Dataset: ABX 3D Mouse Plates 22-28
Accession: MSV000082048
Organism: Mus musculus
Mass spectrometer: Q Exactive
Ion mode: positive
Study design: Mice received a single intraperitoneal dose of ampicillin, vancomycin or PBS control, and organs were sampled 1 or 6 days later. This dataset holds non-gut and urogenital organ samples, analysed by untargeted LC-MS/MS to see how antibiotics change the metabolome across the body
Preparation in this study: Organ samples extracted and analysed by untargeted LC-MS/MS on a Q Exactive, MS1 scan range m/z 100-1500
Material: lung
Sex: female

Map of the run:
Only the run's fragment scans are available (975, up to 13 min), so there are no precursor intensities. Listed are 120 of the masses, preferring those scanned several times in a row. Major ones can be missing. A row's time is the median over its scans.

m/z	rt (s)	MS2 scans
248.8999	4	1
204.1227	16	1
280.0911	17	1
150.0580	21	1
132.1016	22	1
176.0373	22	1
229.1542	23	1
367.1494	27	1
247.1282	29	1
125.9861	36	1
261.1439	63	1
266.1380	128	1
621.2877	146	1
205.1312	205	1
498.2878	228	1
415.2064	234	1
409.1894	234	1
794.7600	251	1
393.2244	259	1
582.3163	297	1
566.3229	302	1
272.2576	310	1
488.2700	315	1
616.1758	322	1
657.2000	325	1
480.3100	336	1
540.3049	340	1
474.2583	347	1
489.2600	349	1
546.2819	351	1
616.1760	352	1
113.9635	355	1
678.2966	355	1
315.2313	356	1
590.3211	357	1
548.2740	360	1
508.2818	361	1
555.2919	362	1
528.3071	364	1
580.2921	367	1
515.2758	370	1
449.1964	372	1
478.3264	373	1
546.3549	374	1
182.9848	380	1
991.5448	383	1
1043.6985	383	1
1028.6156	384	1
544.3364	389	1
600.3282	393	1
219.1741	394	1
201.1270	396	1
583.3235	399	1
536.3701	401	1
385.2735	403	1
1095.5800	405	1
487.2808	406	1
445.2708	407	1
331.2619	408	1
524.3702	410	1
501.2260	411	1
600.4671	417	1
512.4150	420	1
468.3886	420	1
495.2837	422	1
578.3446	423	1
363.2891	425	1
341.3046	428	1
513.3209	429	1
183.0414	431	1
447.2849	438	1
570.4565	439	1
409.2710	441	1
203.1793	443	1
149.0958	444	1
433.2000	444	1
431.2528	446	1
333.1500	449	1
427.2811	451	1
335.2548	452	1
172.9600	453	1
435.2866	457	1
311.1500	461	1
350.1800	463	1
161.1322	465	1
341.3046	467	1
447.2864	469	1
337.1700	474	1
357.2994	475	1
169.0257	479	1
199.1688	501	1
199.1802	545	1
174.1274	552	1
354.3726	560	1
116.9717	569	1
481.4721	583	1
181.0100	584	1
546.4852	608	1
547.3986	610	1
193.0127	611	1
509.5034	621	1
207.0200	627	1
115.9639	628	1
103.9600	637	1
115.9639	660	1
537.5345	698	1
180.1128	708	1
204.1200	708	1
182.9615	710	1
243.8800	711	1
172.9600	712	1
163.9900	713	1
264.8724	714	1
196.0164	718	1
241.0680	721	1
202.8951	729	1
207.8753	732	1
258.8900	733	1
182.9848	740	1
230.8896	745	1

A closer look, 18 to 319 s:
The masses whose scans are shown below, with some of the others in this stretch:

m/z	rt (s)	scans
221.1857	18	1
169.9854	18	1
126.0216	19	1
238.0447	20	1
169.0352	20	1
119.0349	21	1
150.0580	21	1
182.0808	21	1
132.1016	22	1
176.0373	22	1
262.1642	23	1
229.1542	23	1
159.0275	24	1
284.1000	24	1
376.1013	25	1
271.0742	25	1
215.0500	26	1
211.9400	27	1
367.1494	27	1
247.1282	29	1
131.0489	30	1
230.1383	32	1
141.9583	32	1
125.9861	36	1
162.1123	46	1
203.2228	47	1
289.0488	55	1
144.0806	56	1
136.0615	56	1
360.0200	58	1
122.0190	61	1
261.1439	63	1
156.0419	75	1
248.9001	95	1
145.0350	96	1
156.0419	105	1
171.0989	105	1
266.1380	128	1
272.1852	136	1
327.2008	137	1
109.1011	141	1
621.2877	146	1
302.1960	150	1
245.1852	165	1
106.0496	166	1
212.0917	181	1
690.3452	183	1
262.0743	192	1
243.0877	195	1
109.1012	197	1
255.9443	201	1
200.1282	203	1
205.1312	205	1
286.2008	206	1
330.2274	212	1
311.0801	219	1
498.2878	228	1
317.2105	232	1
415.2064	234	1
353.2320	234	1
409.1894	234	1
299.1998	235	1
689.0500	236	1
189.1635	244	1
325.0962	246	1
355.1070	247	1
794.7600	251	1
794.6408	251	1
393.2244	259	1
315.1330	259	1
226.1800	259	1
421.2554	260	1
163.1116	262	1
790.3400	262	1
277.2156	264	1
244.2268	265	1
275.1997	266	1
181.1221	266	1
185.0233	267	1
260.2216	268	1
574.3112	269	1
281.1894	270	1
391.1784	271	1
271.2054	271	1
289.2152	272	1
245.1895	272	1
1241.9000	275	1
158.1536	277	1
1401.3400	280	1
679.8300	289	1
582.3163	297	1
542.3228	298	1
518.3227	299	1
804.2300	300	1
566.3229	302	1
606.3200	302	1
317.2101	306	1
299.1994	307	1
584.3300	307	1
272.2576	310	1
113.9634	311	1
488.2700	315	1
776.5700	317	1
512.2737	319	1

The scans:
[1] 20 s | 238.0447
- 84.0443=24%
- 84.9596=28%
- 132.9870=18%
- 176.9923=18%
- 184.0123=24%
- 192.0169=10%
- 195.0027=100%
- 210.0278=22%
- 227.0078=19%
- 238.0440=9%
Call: [M+Na]+ of C5H14NO6P; best candidate, uncertain: glycerol-3-phosphoethanolamine, NCCOP(=O)(O)OCC(O)CO.
Candidates for C5H14NO6P [M+Na]+, with the chance of each:
- 70% glycerol-3-phosphoethanolamine, NCCOP(=O)(O)OCC(O)CO
- 30% something else
Peak assignments:
- m/z 238.0440 C5H14NNaO6P+ (precursor)
- m/z 195.0027 C3H9NaO6P+ loss of C2H5N
- m/z 176.9923 C3H7NaO5P+ loss of C2H7NO
- m/z 84.0443 C4H6NO+

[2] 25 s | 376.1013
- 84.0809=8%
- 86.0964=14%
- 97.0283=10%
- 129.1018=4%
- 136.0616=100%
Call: Ion C12H19N5O7P+, likely [M+H]+ of C12H18N5O7P; structure open. Class: Purine nucleotides.
Candidates for C12H18N5O7P [M+H]+, with the chance of each:
- 14% CCOP(=O)(O)OC1C(O)C(CO)OC1n1cnc2c(N)ncnc21 (in silico)
- 7% CCOP(=O)(O)OC1C(CO)OC(n2cnc3c(N)ncnc32)C1O (in silico)
- 79% something else
Peak assignments:
- m/z 136.0616 C5H6N5+
- m/z 129.1018 C6H13N2O+
- m/z 97.0283 C5H5O2+
- m/z 86.0964 C5H12N+
- m/z 84.0809 C5H10N+

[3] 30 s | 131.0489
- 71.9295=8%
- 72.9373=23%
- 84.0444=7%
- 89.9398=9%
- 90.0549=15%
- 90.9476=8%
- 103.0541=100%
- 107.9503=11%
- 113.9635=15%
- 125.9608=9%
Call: Composition C9H7O+; not identified further.
Candidates for C9H8O2 [M+H-H2O]+, with the chance of each:
- 14% Cinnamic acid, O=C(O)C=Cc1ccccc1
- 86% something else
Peak assignments:
- m/z 103.0541 C8H7+ loss of CO

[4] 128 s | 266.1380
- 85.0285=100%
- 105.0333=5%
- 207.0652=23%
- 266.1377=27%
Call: Composition C14H20NO4+; not identified further.
Peak assignments:
- m/z 266.1377 C14H20NO4+ (precursor)
- m/z 207.0652 C11H11O4+ loss of C3H9N
- m/z 105.0333 C7H5O+ loss of C7H15NO3
- m/z 85.0285 C4H5O2+ loss of C10H15NO2

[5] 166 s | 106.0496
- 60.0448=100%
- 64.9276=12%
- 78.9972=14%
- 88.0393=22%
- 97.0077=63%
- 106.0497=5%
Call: [M+H]+ of C3H7NO3; best candidate, uncertain: SERINE, NC(CO)C(=O)O. Class: Carboxylic acids and derivatives.
Candidates for C3H7NO3 [M+H]+, with the chance of each:
- 63% SERINE, NC(CO)C(=O)O
- 5% Isoserine, NCC(O)C(=O)O
- 32% something else
Peak assignments:
- m/z 106.0497 C3H8NO3+ (precursor)
- m/z 88.0393 C3H6NO2+ loss of H2O
- m/z 60.0448 C2H6NO+ loss of CH2O2

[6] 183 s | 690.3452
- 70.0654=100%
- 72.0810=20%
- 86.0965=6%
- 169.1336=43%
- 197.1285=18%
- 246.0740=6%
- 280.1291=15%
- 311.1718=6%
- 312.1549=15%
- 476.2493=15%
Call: Ion C32H48N7O10+, likely [M+H]+ of C32H47N7O10; structure open. Class: Carboxylic acids and derivatives.
Candidates for C32H47N7O10 [M+H]+, with the chance of each:
- 21% CC(C)C(N)C(=O)NC(CC(=O)O)C(=O)N1CCCC1C(=O)NC(C(=O)NC(CC(N)=O)C(=O)NC(Cc1ccccc1)C(=O)O)C(C)C (in silico)
- 79% something else
Peak assignments:
- m/z 312.1549 C14H22N3O5+
- m/z 311.1718 C14H23N4O4+
- m/z 280.1291 C13H18N3O4+
- m/z 246.0740 C9H8N7O2+
- m/z 197.1285 C10H17N2O2+
- m/z 169.1336 C9H17N2O+
- m/z 86.0965 C5H12N+
- m/z 72.0810 C4H10N+
- m/z 70.0654 C4H8N+

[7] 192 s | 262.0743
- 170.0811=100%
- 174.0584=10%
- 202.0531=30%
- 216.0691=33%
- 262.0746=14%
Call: Ion formula probably C10H16NO5S+.
Peak assignments:
- m/z 262.0746 C10H16NO5S+ (precursor)
- m/z 216.0691 C9H14NO3S+ loss of CH2O2
- m/z 202.0531 C8H12NO3S+ loss of C2H4O2
- m/z 174.0584 C7H12NO2S+ loss of C3H4O3
- m/z 170.0811 C8H12NO3+ loss of C2H4O2S

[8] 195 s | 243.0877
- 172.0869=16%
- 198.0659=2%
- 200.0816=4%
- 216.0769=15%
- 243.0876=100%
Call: [M+H]+ of C12H10N4O2: lumichrome, Cc1cc2nc3[nH]c(=O)[nH]c(=O)c3nc2cc1C. Class: Pteridines and derivatives.
Candidates for C12H10N4O2 [M+H]+, with the chance of each:
- 95% lumichrome, Cc1cc2nc3[nH]c(=O)[nH]c(=O)c3nc2cc1C
- 5% something else
Peak assignments:
- m/z 243.0876 C12H11N4O2+ (precursor)
- m/z 216.0769 C11H10N3O2+ loss of HCN
- m/z 200.0816 C11H10N3O+ loss of HNCO
- m/z 198.0659 C11H8N3O+ loss of CH3NO
- m/z 172.0869 C10H10N3+ loss of C2HNO2

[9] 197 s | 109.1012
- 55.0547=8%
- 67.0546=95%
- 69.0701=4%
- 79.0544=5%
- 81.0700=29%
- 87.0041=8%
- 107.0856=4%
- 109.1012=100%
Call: Composition C8H13+; not identified further.
Peak assignments:
- m/z 109.1012 C8H13+ (precursor)
- m/z 81.0700 C6H9+ loss of C2H4
- m/z 79.0544 C6H7+ loss of C2H6
- m/z 69.0701 C5H9+ loss of C3H4
- m/z 67.0546 C5H7+ loss of C3H6
- m/z 55.0547 C4H7+ loss of C4H6

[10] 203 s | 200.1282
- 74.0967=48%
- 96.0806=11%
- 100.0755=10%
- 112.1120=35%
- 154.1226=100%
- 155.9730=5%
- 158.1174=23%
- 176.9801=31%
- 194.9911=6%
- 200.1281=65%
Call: Ion C10H18NO3+, likely [M+H]+ of C10H17NO3; structure open. Class: Carboxylic acids and derivatives.
Candidates for C10H17NO3 [M+H]+, with the chance of each:
- 15% CC(=O)CC(C)=NC(C(=O)O)C(C)C (in silico)
- 85% something else
Peak assignments:
- m/z 200.1281 C10H18NO3+ (precursor)
- m/z 158.1174 C8H16NO2+ loss of C2H2O
- m/z 154.1226 C9H16NO+ loss of CH2O2
- m/z 112.1120 C7H14N+ loss of C3H4O3
- m/z 100.0755 C5H10NO+ loss of C5H8O2
- m/z 96.0806 C6H10N+ loss of C4H8O3
- m/z 74.0967 C4H12N+ loss of C6H6O3

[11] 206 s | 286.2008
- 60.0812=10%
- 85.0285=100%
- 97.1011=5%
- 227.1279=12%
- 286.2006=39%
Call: Composition C15H28NO4+; not identified further.
Peak assignments:
- m/z 286.2006 C15H28NO4+ (precursor)
- m/z 227.1279 C12H19O4+ loss of C3H9N
- m/z 97.1011 C7H13+ loss of C8H15NO4
- m/z 85.0285 C4H5O2+
- m/z 60.0812 C3H10N+

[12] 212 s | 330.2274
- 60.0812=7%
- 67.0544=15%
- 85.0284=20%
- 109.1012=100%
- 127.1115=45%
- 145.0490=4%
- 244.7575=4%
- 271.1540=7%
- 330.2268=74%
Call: Composition C17H32NO5+; not identified further.
Peak assignments:
- m/z 330.2268 C17H32NO5+ (precursor)
- m/z 271.1540 C14H23O5+ loss of C3H9N
- m/z 145.0490 C6H9O4+ loss of C11H23NO
- m/z 127.1115 C8H15O+
- m/z 109.1012 C8H13+
- m/z 85.0284 C4H5O2+
- m/z 67.0544 C5H7+
- m/z 60.0812 C3H10N+

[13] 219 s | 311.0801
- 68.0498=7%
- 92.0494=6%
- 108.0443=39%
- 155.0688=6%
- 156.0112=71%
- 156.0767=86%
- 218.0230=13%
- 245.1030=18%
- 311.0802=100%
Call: Level 2: Sulfadimethoxine | C12H14N4O4S | [M+H]+ | COc1cc(NS(=O)(=O)c2ccc(N)cc2)nc(OC)n1 The isomer Sulfadoxine (COc1ncnc(NS(=O)(=O)c2ccc(N)cc2)c1OC) fits about as well. (Benzene and substituted derivatives).
Peak assignments:
- m/z 311.0802 C12H15N4O4S+ (precursor)
- m/z 245.1030 C12H13N4O2+ loss of H2O2S
- m/z 218.0230 C6H8N3O4S+ loss of C6H7N
- m/z 156.0767 C6H10N3O2+ loss of C6H5NO2S
- m/z 156.0112 C6H6NO2S+ loss of C6H9N3O2
- m/z 108.0443 C6H6NO+
- m/z 92.0494 C6H6N+

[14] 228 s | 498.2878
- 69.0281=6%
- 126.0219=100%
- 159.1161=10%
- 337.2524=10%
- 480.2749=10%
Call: Composition C26H44NO6S+; not identified further. Class: Steroids and steroid derivatives.
Candidates for C26H45NO7S [M+H-H2O]+, with the chance of each:
- 7% taurohyocholic acid, CC(CCC(=O)NCCS(=O)(=O)O)C1CCC2C3C(O)C(O)C4CC(O)CCC4(C)C3CCC12C
- 4% CC(CCC(=O)NCCS(=O)(=O)O)C1CCC2C3CC(O)C4CC(O)CCC4(C)C3CC(O)C12C
- 89% something else
Peak assignments:
- m/z 337.2524 C24H33O+
- m/z 159.1161 C12H15+
- m/z 126.0219 C2H8NO3S+

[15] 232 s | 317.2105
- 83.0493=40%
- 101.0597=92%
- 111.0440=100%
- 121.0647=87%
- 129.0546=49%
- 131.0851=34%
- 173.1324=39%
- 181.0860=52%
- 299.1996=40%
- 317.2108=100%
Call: Composition C20H29O3+; not identified further.
Peak assignments:
- m/z 317.2108 C20H29O3+ (precursor)
- m/z 299.1996 C20H27O2+ loss of H2O
- m/z 181.0860 C10H13O3+ loss of C10H16
- m/z 173.1324 C13H17+ loss of C7H12O3
- m/z 131.0851 C10H11+ loss of C10H18O3
- m/z 129.0546 C6H9O3+ loss of C14H20
- m/z 121.0647 C8H9O+ loss of C12H20O2
- m/z 111.0440 C6H7O2+
- m/z 101.0597 C5H9O2+
- m/z 83.0493 C5H7O+

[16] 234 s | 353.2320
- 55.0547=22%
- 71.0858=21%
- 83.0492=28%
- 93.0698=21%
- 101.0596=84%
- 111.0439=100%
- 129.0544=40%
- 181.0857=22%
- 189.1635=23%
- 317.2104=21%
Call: Composition C20H33O5+; not identified further.
Peak assignments:
- m/z 317.2104 C20H29O3+ loss of 2 H2O
- m/z 189.1635 C14H21+ loss of C6H12O5
- m/z 181.0857 C10H13O3+ loss of C10H20O2
- m/z 129.0544 C6H9O3+
- m/z 111.0439 C6H7O2+
- m/z 101.0596 C5H9O2+
- m/z 93.0698 C7H9+
- m/z 83.0492 C5H7O+
- m/z 71.0858 C5H11+
- m/z 55.0547 C4H7+

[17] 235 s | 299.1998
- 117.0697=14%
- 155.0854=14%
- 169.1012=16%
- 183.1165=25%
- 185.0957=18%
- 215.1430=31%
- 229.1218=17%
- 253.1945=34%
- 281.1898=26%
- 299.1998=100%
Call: Composition C20H27O2+; not identified further.
Peak assignments:
- m/z 299.1998 C20H27O2+ (precursor)
- m/z 281.1898 C20H25O+ loss of H2O
- m/z 253.1945 C19H25+ loss of CH2O2
- m/z 229.1218 C15H17O2+ loss of C5H10
- m/z 215.1430 C15H19O+ loss of C5H8O
- m/z 185.0957 C13H13O+ loss of C7H14O
- m/z 183.1165 C14H15+ loss of C6H12O2
- m/z 169.1012 C13H13+ loss of C7H14O2
- m/z 155.0854 C12H11+ loss of C8H16O2
- m/z 117.0697 C9H9+ loss of C11H18O2

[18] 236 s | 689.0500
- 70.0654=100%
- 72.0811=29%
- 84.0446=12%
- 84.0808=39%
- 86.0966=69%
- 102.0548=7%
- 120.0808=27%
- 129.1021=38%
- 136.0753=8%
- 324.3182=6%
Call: Small ions: 136.0753 C8H10NO+, 129.1021 C6H13N2O+, 120.0808 C8H10N+, 102.0548 C4H8NO2+, 86.0966 C5H12N+, 84.0808 C5H10N+, 84.0446 C4H6NO+, 72.0811 C4H10N+, 70.0654 C4H8N+. Commonly read as 120.0808 (phenylalanine immonium), 86.0966 (leucine or isoleucine immonium), 84.0808 (lysine or pipecolate immonium), though other structures fit.

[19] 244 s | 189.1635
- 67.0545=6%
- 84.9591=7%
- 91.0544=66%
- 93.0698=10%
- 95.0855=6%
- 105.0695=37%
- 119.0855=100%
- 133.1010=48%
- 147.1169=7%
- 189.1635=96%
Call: Composition C14H21+; not identified further.
Candidates for C14H22O [M+H-H2O]+, with the chance of each:
- 5% C=CC=CC=CC=CC(O)CCCCC (in silico)
- 95% something else
Peak assignments:
- m/z 189.1635 C14H21+ (precursor)
- m/z 147.1169 C11H15+ loss of C3H6
- m/z 133.1010 C10H13+ loss of C4H8
- m/z 119.0855 C9H11+ loss of C5H10
- m/z 105.0695 C8H9+ loss of C6H12
- m/z 95.0855 C7H11+ loss of C7H10
- m/z 93.0698 C7H9+ loss of C7H12
- m/z 91.0544 C7H7+ loss of C7H14
- m/z 67.0545 C5H7+ loss of C9H14

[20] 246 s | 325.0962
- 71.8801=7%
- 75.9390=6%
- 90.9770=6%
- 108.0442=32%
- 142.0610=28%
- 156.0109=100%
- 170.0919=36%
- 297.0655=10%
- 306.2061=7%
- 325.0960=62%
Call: Ion C13H17N4O4S+, likely [M+H]+ of C13H16N4O4S; structure open. Class: Benzene and substituted derivatives.
Candidates for C13H16N4O4S [M+H]+, with the chance of each:
- 9% CCOc1nc(NS(=O)(=O)c2ccc(N)cc2)cc(OC)n1 (in silico)
- 5% CCOc1cc(NS(=O)(=O)c2ccc(N)cc2)nc(OC)n1 (in silico)
- 3% CCOc1cc(OC)nc(NS(=O)(=O)c2ccc(N)cc2)n1 (in silico)
- 83% something else
Peak assignments:
- m/z 325.0960 C13H17N4O4S+ (precursor)
- m/z 297.0655 C11H13N4O4S+ loss of C2H4
- m/z 170.0919 C7H12N3O2+ loss of C6H5NO2S
- m/z 156.0109 C6H6NO2S+ loss of C7H11N3O2
- m/z 142.0610 C5H8N3O2+ loss of C8H9NO2S
- m/z 108.0442 C6H6NO+

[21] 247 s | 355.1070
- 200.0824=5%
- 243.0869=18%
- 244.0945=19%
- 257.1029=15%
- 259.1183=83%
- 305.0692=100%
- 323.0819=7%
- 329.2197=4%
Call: Ion C14H19N4O5S+, likely [M+H]+ of C14H18N4O5S; structure open.
Peak assignments:
- m/z 305.0692 C13H13N4O3S+
- m/z 259.1183 C13H15N4O2+ loss of CH4O3S
- m/z 257.1029 C13H13N4O2+
- m/z 244.0945 C12H12N4O2+•
- m/z 243.0869 C12H11N4O2+
- m/z 200.0824 C11H10N3O+ loss of C3H9NO4S

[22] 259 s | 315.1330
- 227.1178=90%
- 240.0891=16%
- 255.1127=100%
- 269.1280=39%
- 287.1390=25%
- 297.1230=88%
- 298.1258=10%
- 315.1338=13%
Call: Ion C17H19N2O4+, likely [M+H]+ of C17H18N2O4; structure open.
Peak assignments:
- m/z 315.1338 C17H19N2O4+ (precursor)
- m/z 297.1230 C17H17N2O3+ loss of H2O
- m/z 287.1390 C16H19N2O3+ loss of CO
- m/z 269.1280 C16H17N2O2+ loss of CH2O2
- m/z 255.1127 C15H15N2O2+ loss of C2H4O2
- m/z 240.0891 C14H12N2O2+•
- m/z 227.1178 C14H15N2O+ loss of C3H4O3

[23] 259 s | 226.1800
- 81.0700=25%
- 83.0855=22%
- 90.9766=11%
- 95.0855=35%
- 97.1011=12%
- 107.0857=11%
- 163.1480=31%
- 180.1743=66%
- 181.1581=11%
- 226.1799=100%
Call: Composition C13H24NO2+; not identified further.
Candidates, with the chance of each:
- 9% 13-amino-13-oxotridecanoic acid, NC(=O)CCCCCCCCCCCC(=O)O as [M+H-H2O]+ (in silico)
- 3% azacyclotetradecane-2,14-dione, O=C1CCCCCCCCCCCC(=O)N1 as [M+H]+
- 3% 12-(methylamino)-12-oxododecanoic acid, CNC(=O)CCCCCCCCCCC(=O)O as [M+H-H2O]+
- 85% something else
Peak assignments:
- m/z 226.1799 C13H24NO2+ (precursor)
- m/z 181.1581 C12H21O+ loss of CH3NO
- m/z 180.1743 C12H22N+ loss of CH2O2
- m/z 163.1480 C12H19+ loss of CH5NO2
- m/z 107.0857 C8H11+ loss of C5H13NO2
- m/z 97.1011 C7H13+ loss of C6H11NO2
- m/z 95.0855 C7H11+ loss of C6H13NO2
- m/z 83.0855 C6H11+ loss of C7H13NO2
- m/z 81.0700 C6H9+ loss of C7H15NO2

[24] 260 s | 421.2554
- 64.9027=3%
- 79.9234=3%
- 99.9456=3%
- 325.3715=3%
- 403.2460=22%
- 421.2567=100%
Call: Composition C22H38NaO6+; not identified further.
Peak assignments:
- m/z 421.2567 C22H38NaO6+ (precursor)
- m/z 403.2460 C22H36NaO5+ loss of H2O

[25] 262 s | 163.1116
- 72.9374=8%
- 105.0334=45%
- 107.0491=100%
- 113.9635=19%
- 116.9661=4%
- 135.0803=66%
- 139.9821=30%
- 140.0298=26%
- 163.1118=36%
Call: Composition C11H15O+; not identified further.
Peak assignments:
- m/z 163.1118 C11H15O+ (precursor)
- m/z 135.0803 C9H11O+ loss of C2H4
- m/z 107.0491 C7H7O+ loss of C4H8
- m/z 105.0334 C7H5O+ loss of C4H10

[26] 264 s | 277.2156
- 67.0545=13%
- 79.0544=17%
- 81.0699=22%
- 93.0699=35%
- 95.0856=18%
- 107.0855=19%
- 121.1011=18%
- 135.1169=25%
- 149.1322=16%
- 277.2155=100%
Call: Composition C18H29O2+; not identified further.
Peak assignments:
- m/z 277.2155 C18H29O2+ (precursor)
- m/z 149.1322 C11H17+ loss of C7H12O2
- m/z 135.1169 C10H15+ loss of C8H14O2
- m/z 121.1011 C9H13+ loss of C9H16O2
- m/z 107.0855 C8H11+ loss of C10H18O2
- m/z 95.0856 C7H11+ loss of C11H18O2
- m/z 93.0699 C7H9+ loss of C11H20O2
- m/z 81.0699 C6H9+ loss of C12H20O2
- m/z 79.0544 C6H7+ loss of C12H22O2
- m/z 67.0545 C5H7+

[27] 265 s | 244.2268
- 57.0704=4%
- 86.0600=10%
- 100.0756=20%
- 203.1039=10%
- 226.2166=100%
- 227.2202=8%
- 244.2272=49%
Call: Ion C14H30NO2+, likely [M+H]+ of C14H29NO2; structure open.
Peak assignments:
- m/z 244.2272 C14H30NO2+ (precursor)
- m/z 226.2166 C14H28NO+ loss of H2O
- m/z 100.0756 C5H10NO+ loss of C9H20O
- m/z 86.0600 C4H8NO+ loss of C10H22O
- m/z 57.0704 C4H9+ loss of C10H21NO2

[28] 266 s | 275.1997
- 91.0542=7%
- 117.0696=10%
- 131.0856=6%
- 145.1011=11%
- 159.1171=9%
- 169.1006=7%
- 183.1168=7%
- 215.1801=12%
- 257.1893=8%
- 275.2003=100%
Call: Composition C18H27O2+; not identified further.
Peak assignments:
- m/z 275.2003 C18H27O2+ (precursor)
- m/z 257.1893 C18H25O+ loss of H2O
- m/z 215.1801 C16H23+ loss of C2H4O2
- m/z 159.1171 C12H15+ loss of C6H12O2
- m/z 145.1011 C11H13+ loss of C7H14O2
- m/z 131.0856 C10H11+ loss of C8H16O2
- m/z 117.0696 C9H9+ loss of C9H18O2
- m/z 91.0542 C7H7+ loss of C11H20O2

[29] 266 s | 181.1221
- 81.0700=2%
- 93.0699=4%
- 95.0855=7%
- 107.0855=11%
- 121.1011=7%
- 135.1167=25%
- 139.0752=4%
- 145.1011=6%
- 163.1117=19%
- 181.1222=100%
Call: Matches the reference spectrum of Dihydroactinidiolide. Formula C11H16O2, ion [M+H]+, structure CC1(C)CCCC2(C)OC(=O)C=C12. Class: Organoheterocyclic compounds > Benzofurans.
Peak assignments:
- m/z 181.1222 C11H17O2+ (precursor)
- m/z 163.1117 C11H15O+ loss of H2O
- m/z 145.1011 C11H13+ loss of 2 H2O
- m/z 139.0752 C8H11O2+ loss of C3H6
- m/z 135.1167 C10H15+ loss of CH2O2
- m/z 121.1011 C9H13+ loss of C2H4O2
- m/z 107.0855 C8H11+ loss of C3H6O2
- m/z 95.0855 C7H11+ loss of C4H6O2
- m/z 93.0699 C7H9+ loss of C4H8O2
- m/z 81.0700 C6H9+ loss of C5H8O2

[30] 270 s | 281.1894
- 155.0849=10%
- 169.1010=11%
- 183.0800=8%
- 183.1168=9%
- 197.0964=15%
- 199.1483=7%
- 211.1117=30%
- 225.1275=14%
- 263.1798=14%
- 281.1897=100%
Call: Composition C20H25O+; not identified further.
Peak assignments:
- m/z 281.1897 C20H25O+ (precursor)
- m/z 263.1798 C20H23+ loss of H2O
- m/z 225.1275 C16H17O+ loss of C4H8
- m/z 211.1117 C15H15O+ loss of C5H10
- m/z 199.1483 C15H19+ loss of C5H6O
- m/z 197.0964 C14H13O+ loss of C6H12
- m/z 183.1168 C14H15+ loss of C6H10O
- m/z 183.0800 C13H11O+ loss of C7H14
- m/z 169.1010 C13H13+ loss of C7H12O
- m/z 155.0849 C12H11+ loss of C8H14O

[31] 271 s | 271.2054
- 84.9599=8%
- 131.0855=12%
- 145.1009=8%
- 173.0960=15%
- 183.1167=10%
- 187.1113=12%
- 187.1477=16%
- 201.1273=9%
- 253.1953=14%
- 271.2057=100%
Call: Composition C19H27O+; not identified further.
Peak assignments:
- m/z 271.2057 C19H27O+ (precursor)
- m/z 253.1953 C19H25+ loss of H2O
- m/z 201.1273 C14H17O+ loss of C5H10
- m/z 187.1477 C14H19+ loss of C5H8O
- m/z 187.1113 C13H15O+ loss of C6H12
- m/z 183.1167 C14H15+ loss of C5H12O
- m/z 173.0960 C12H13O+ loss of C7H14
- m/z 145.1009 C11H13+ loss of C8H14O
- m/z 131.0855 C10H11+ loss of C9H16O

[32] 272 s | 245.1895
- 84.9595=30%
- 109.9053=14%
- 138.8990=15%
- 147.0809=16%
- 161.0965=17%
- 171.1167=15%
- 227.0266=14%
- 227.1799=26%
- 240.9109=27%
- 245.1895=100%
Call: Ion formula probably C17H25O+.

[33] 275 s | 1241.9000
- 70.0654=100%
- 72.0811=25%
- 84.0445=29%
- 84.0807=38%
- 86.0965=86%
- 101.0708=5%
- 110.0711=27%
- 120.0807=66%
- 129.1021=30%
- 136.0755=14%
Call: Small ions: 136.0755 C8H10NO+, 129.1021 C6H13N2O+, 120.0807 C8H10N+, 110.0711 C5H8N3+, 86.0965 C5H12N+, 84.0807 C5H10N+, 84.0445 C4H6NO+, 72.0811 C4H10N+, 70.0654 C4H8N+. Commonly read as 120.0807 (phenylalanine immonium), 110.0711 (histidine immonium), 86.0965 (leucine or isoleucine immonium), though other structures fit.

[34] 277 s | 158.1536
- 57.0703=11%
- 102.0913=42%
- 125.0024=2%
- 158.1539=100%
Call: Ion C9H20NO+, likely [M+H]+ of C9H19NO; structure open.
Peak assignments:
- m/z 158.1539 C9H20NO+ (precursor)
- m/z 102.0913 C5H12NO+ loss of C4H8
- m/z 57.0703 C4H9+ loss of C5H11NO

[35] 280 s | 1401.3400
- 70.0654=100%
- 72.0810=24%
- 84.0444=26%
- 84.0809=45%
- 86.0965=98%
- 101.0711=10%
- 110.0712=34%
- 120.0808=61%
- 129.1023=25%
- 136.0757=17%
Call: Small ions: 136.0757 C8H10NO+, 129.1023 C6H13N2O+, 120.0808 C8H10N+, 110.0712 C5H8N3+, 101.0711 C4H9N2O+, 86.0965 C5H12N+, 84.0809 C5H10N+, 84.0444 C4H6NO+, 72.0810 C4H10N+, 70.0654 C4H8N+. Commonly read as 136.0757 (tyrosine immonium), 120.0808 (phenylalanine immonium), 110.0712 (histidine immonium), though other structures fit.

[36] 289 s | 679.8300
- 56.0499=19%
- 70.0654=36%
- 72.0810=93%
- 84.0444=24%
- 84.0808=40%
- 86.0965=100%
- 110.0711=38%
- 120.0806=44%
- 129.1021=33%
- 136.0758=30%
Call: Small ions: 136.0758 C8H10NO+, 129.1021 C6H13N2O+, 120.0806 C8H10N+, 110.0711 C5H8N3+, 86.0965 C5H12N+, 84.0808 C5H10N+, 84.0444 C4H6NO+, 72.0810 C4H10N+, 70.0654 C4H8N+, 56.0499 C3H6N+. Commonly read as 136.0758 (tyrosine immonium), 120.0806 (phenylalanine immonium), 110.0711 (histidine immonium), though other structures fit.

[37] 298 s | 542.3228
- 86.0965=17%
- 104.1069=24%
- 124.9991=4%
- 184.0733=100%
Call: Fragments are those of a lysophosphatidylcholine. Mass fits LPC 20:5, C28H48NO7P, as [M+H]+.
Peak assignments:
- m/z 184.0733 C5H15NO4P+
- m/z 124.9991 C2H6O4P+
- m/z 104.1069 C5H14NO+
- m/z 86.0965 C5H12N+

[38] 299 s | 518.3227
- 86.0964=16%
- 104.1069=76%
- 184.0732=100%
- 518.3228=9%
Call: [M+H]+ of LPC 18:3, C26H48NO7P (rule-based lipid annotation). Double-bond position and branching are not determined.
Peak assignments:
- m/z 518.3228 C26H49NO7P+ (precursor)
- m/z 184.0732 C5H15NO4P+
- m/z 104.1069 C5H14NO+
- m/z 86.0964 C5H12N+

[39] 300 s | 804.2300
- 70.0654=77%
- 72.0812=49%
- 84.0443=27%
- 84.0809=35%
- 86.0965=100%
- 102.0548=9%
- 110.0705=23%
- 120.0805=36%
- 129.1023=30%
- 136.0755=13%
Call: Small ions: 136.0755 C8H10NO+, 129.1023 C6H13N2O+, 120.0805 C8H10N+, 102.0548 C4H8NO2+, 86.0965 C5H12N+, 84.0809 C5H10N+, 84.0443 C4H6NO+, 72.0812 C4H10N+, 70.0654 C4H8N+. Commonly read as 120.0805 (phenylalanine immonium), 86.0965 (leucine or isoleucine immonium), 84.0809 (lysine or pipecolate immonium), though other structures fit.

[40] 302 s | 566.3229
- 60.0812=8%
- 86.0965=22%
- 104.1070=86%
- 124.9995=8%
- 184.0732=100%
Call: Composition C28H50NNaO7P+; not identified further. Class: Glycerophospholipids.
Peak assignments:
- m/z 104.1070 C5H14NO+
- m/z 86.0965 C5H12N+
- m/z 60.0812 C3H10N+

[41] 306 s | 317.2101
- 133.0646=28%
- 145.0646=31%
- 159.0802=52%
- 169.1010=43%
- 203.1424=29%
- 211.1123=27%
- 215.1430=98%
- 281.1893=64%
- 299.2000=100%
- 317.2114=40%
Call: Composition C20H29O3+; not identified further.
Peak assignments:
- m/z 317.2114 C20H29O3+ (precursor)
- m/z 299.2000 C20H27O2+ loss of H2O
- m/z 281.1893 C20H25O+ loss of 2 H2O
- m/z 215.1430 C15H19O+ loss of C5H10O2
- m/z 203.1424 C14H19O+ loss of C6H10O2
- m/z 169.1010 C13H13+ loss of C7H16O3
- m/z 159.0802 C11H11O+ loss of C9H18O2
- m/z 145.0646 C10H9O+ loss of C10H20O2
- m/z 133.0646 C9H9O+ loss of C11H20O2

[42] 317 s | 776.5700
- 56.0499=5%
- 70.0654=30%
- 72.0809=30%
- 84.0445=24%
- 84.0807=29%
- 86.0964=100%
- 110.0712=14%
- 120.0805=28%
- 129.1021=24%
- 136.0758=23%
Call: Small ions: 136.0758 C8H10NO+, 129.1021 C6H13N2O+, 120.0805 C8H10N+, 110.0712 C5H8N3+, 86.0964 C5H12N+, 84.0807 C5H10N+, 84.0445 C4H6NO+, 72.0809 C4H10N+, 70.0654 C4H8N+, 56.0499 C3H6N+. Commonly read as 136.0758 (tyrosine immonium), 120.0805 (phenylalanine immonium), 86.0964 (leucine or isoleucine immonium), though other structures fit.

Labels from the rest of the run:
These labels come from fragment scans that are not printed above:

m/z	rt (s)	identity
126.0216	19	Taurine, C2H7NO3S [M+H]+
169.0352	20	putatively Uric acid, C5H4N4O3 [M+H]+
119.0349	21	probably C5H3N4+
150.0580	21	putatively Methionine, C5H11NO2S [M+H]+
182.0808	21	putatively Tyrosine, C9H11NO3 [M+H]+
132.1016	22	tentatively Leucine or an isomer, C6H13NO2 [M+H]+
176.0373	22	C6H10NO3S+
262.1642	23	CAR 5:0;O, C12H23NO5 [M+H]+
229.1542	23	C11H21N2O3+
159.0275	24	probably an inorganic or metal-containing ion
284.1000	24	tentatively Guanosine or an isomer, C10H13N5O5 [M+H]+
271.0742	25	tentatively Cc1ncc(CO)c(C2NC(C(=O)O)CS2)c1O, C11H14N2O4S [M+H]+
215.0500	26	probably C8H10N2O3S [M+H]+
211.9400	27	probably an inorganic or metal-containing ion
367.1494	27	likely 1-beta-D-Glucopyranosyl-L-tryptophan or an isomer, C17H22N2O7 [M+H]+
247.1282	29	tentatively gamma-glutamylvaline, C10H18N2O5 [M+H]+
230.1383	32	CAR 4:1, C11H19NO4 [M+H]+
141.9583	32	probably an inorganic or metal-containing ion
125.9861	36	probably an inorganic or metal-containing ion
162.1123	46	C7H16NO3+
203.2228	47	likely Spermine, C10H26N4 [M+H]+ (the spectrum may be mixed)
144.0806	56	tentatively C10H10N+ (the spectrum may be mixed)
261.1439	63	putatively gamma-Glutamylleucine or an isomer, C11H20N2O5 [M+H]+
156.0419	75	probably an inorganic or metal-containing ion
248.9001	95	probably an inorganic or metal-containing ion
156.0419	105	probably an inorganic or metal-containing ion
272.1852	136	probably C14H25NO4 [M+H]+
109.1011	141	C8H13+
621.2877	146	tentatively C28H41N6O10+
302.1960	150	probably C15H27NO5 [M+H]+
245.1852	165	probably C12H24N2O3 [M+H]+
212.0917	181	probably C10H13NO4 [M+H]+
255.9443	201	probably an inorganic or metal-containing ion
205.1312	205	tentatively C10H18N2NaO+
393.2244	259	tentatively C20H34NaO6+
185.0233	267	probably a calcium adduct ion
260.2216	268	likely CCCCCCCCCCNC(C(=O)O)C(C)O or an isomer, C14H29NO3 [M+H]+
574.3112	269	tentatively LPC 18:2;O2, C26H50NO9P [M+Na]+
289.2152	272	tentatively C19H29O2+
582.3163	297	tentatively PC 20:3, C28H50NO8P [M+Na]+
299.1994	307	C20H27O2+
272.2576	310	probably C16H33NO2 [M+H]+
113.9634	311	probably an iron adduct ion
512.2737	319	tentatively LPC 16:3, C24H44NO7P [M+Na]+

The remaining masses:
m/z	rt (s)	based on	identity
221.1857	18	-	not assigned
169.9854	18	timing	probably [M+2Na-H]+ of the molecule that gives 126.0216 (Taurine)
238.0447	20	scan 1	tentatively glycerol-3-phosphoethanolamine, C5H14NO6P [M+Na]+
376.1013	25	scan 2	probably C12H18N5O7P [M+H]+
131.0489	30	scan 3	C9H7O+
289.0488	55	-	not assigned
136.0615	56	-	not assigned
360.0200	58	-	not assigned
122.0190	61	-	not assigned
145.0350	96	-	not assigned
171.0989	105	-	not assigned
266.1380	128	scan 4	C14H20NO4+
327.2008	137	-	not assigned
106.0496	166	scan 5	tentatively SERINE, C3H7NO3 [M+H]+
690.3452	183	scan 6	probably C32H47N7O10 [M+H]+
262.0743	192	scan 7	tentatively C10H16NO5S+
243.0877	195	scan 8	lumichrome, C12H10N4O2 [M+H]+
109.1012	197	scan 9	C8H13+
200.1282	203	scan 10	probably C10H17NO3 [M+H]+
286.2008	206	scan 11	C15H28NO4+
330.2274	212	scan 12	C17H32NO5+
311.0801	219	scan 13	putatively Sulfadimethoxine or an isomer, C12H14N4O4S [M+H]+, often an added standard
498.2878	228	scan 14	C26H44NO6S+
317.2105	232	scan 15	C20H29O3+
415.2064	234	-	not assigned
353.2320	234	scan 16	C20H33O5+
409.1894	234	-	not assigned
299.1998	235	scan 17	C20H27O2+
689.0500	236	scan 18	not assigned
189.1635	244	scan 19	C14H21+
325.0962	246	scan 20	probably C13H16N4O4S [M+H]+
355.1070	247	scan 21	probably C14H18N4O5S [M+H]+
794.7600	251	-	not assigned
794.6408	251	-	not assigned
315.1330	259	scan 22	probably C17H18N2O4 [M+H]+
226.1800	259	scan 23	C13H24NO2+
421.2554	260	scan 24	C22H38NaO6+
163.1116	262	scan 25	C11H15O+
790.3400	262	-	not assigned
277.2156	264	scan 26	C18H29O2+
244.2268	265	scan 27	probably C14H29NO2 [M+H]+
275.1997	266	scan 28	C18H27O2+
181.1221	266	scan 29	putatively Dihydroactinidiolide, C11H16O2 [M+H]+
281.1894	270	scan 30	C20H25O+
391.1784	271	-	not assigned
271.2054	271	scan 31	C19H27O+
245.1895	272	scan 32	tentatively C17H25O+
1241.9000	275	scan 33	not assigned
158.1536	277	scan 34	probably C9H19NO [M+H]+
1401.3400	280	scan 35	not assigned
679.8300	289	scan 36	not assigned
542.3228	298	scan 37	LPC 20:5, C28H48NO7P [M+H]+
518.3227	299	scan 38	LPC 18:3, C26H48NO7P [M+H]+
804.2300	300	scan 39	not assigned
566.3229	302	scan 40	C28H50NNaO7P+
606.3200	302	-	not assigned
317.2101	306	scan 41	C20H29O3+
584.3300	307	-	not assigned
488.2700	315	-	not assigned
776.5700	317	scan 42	not assigned

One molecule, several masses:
- At 19 s, 2 masses probably come from one molecule, Taurine (C2H7NO3S): 126.0216 [M+H]+ and 169.9854 [M+2Na-H]+.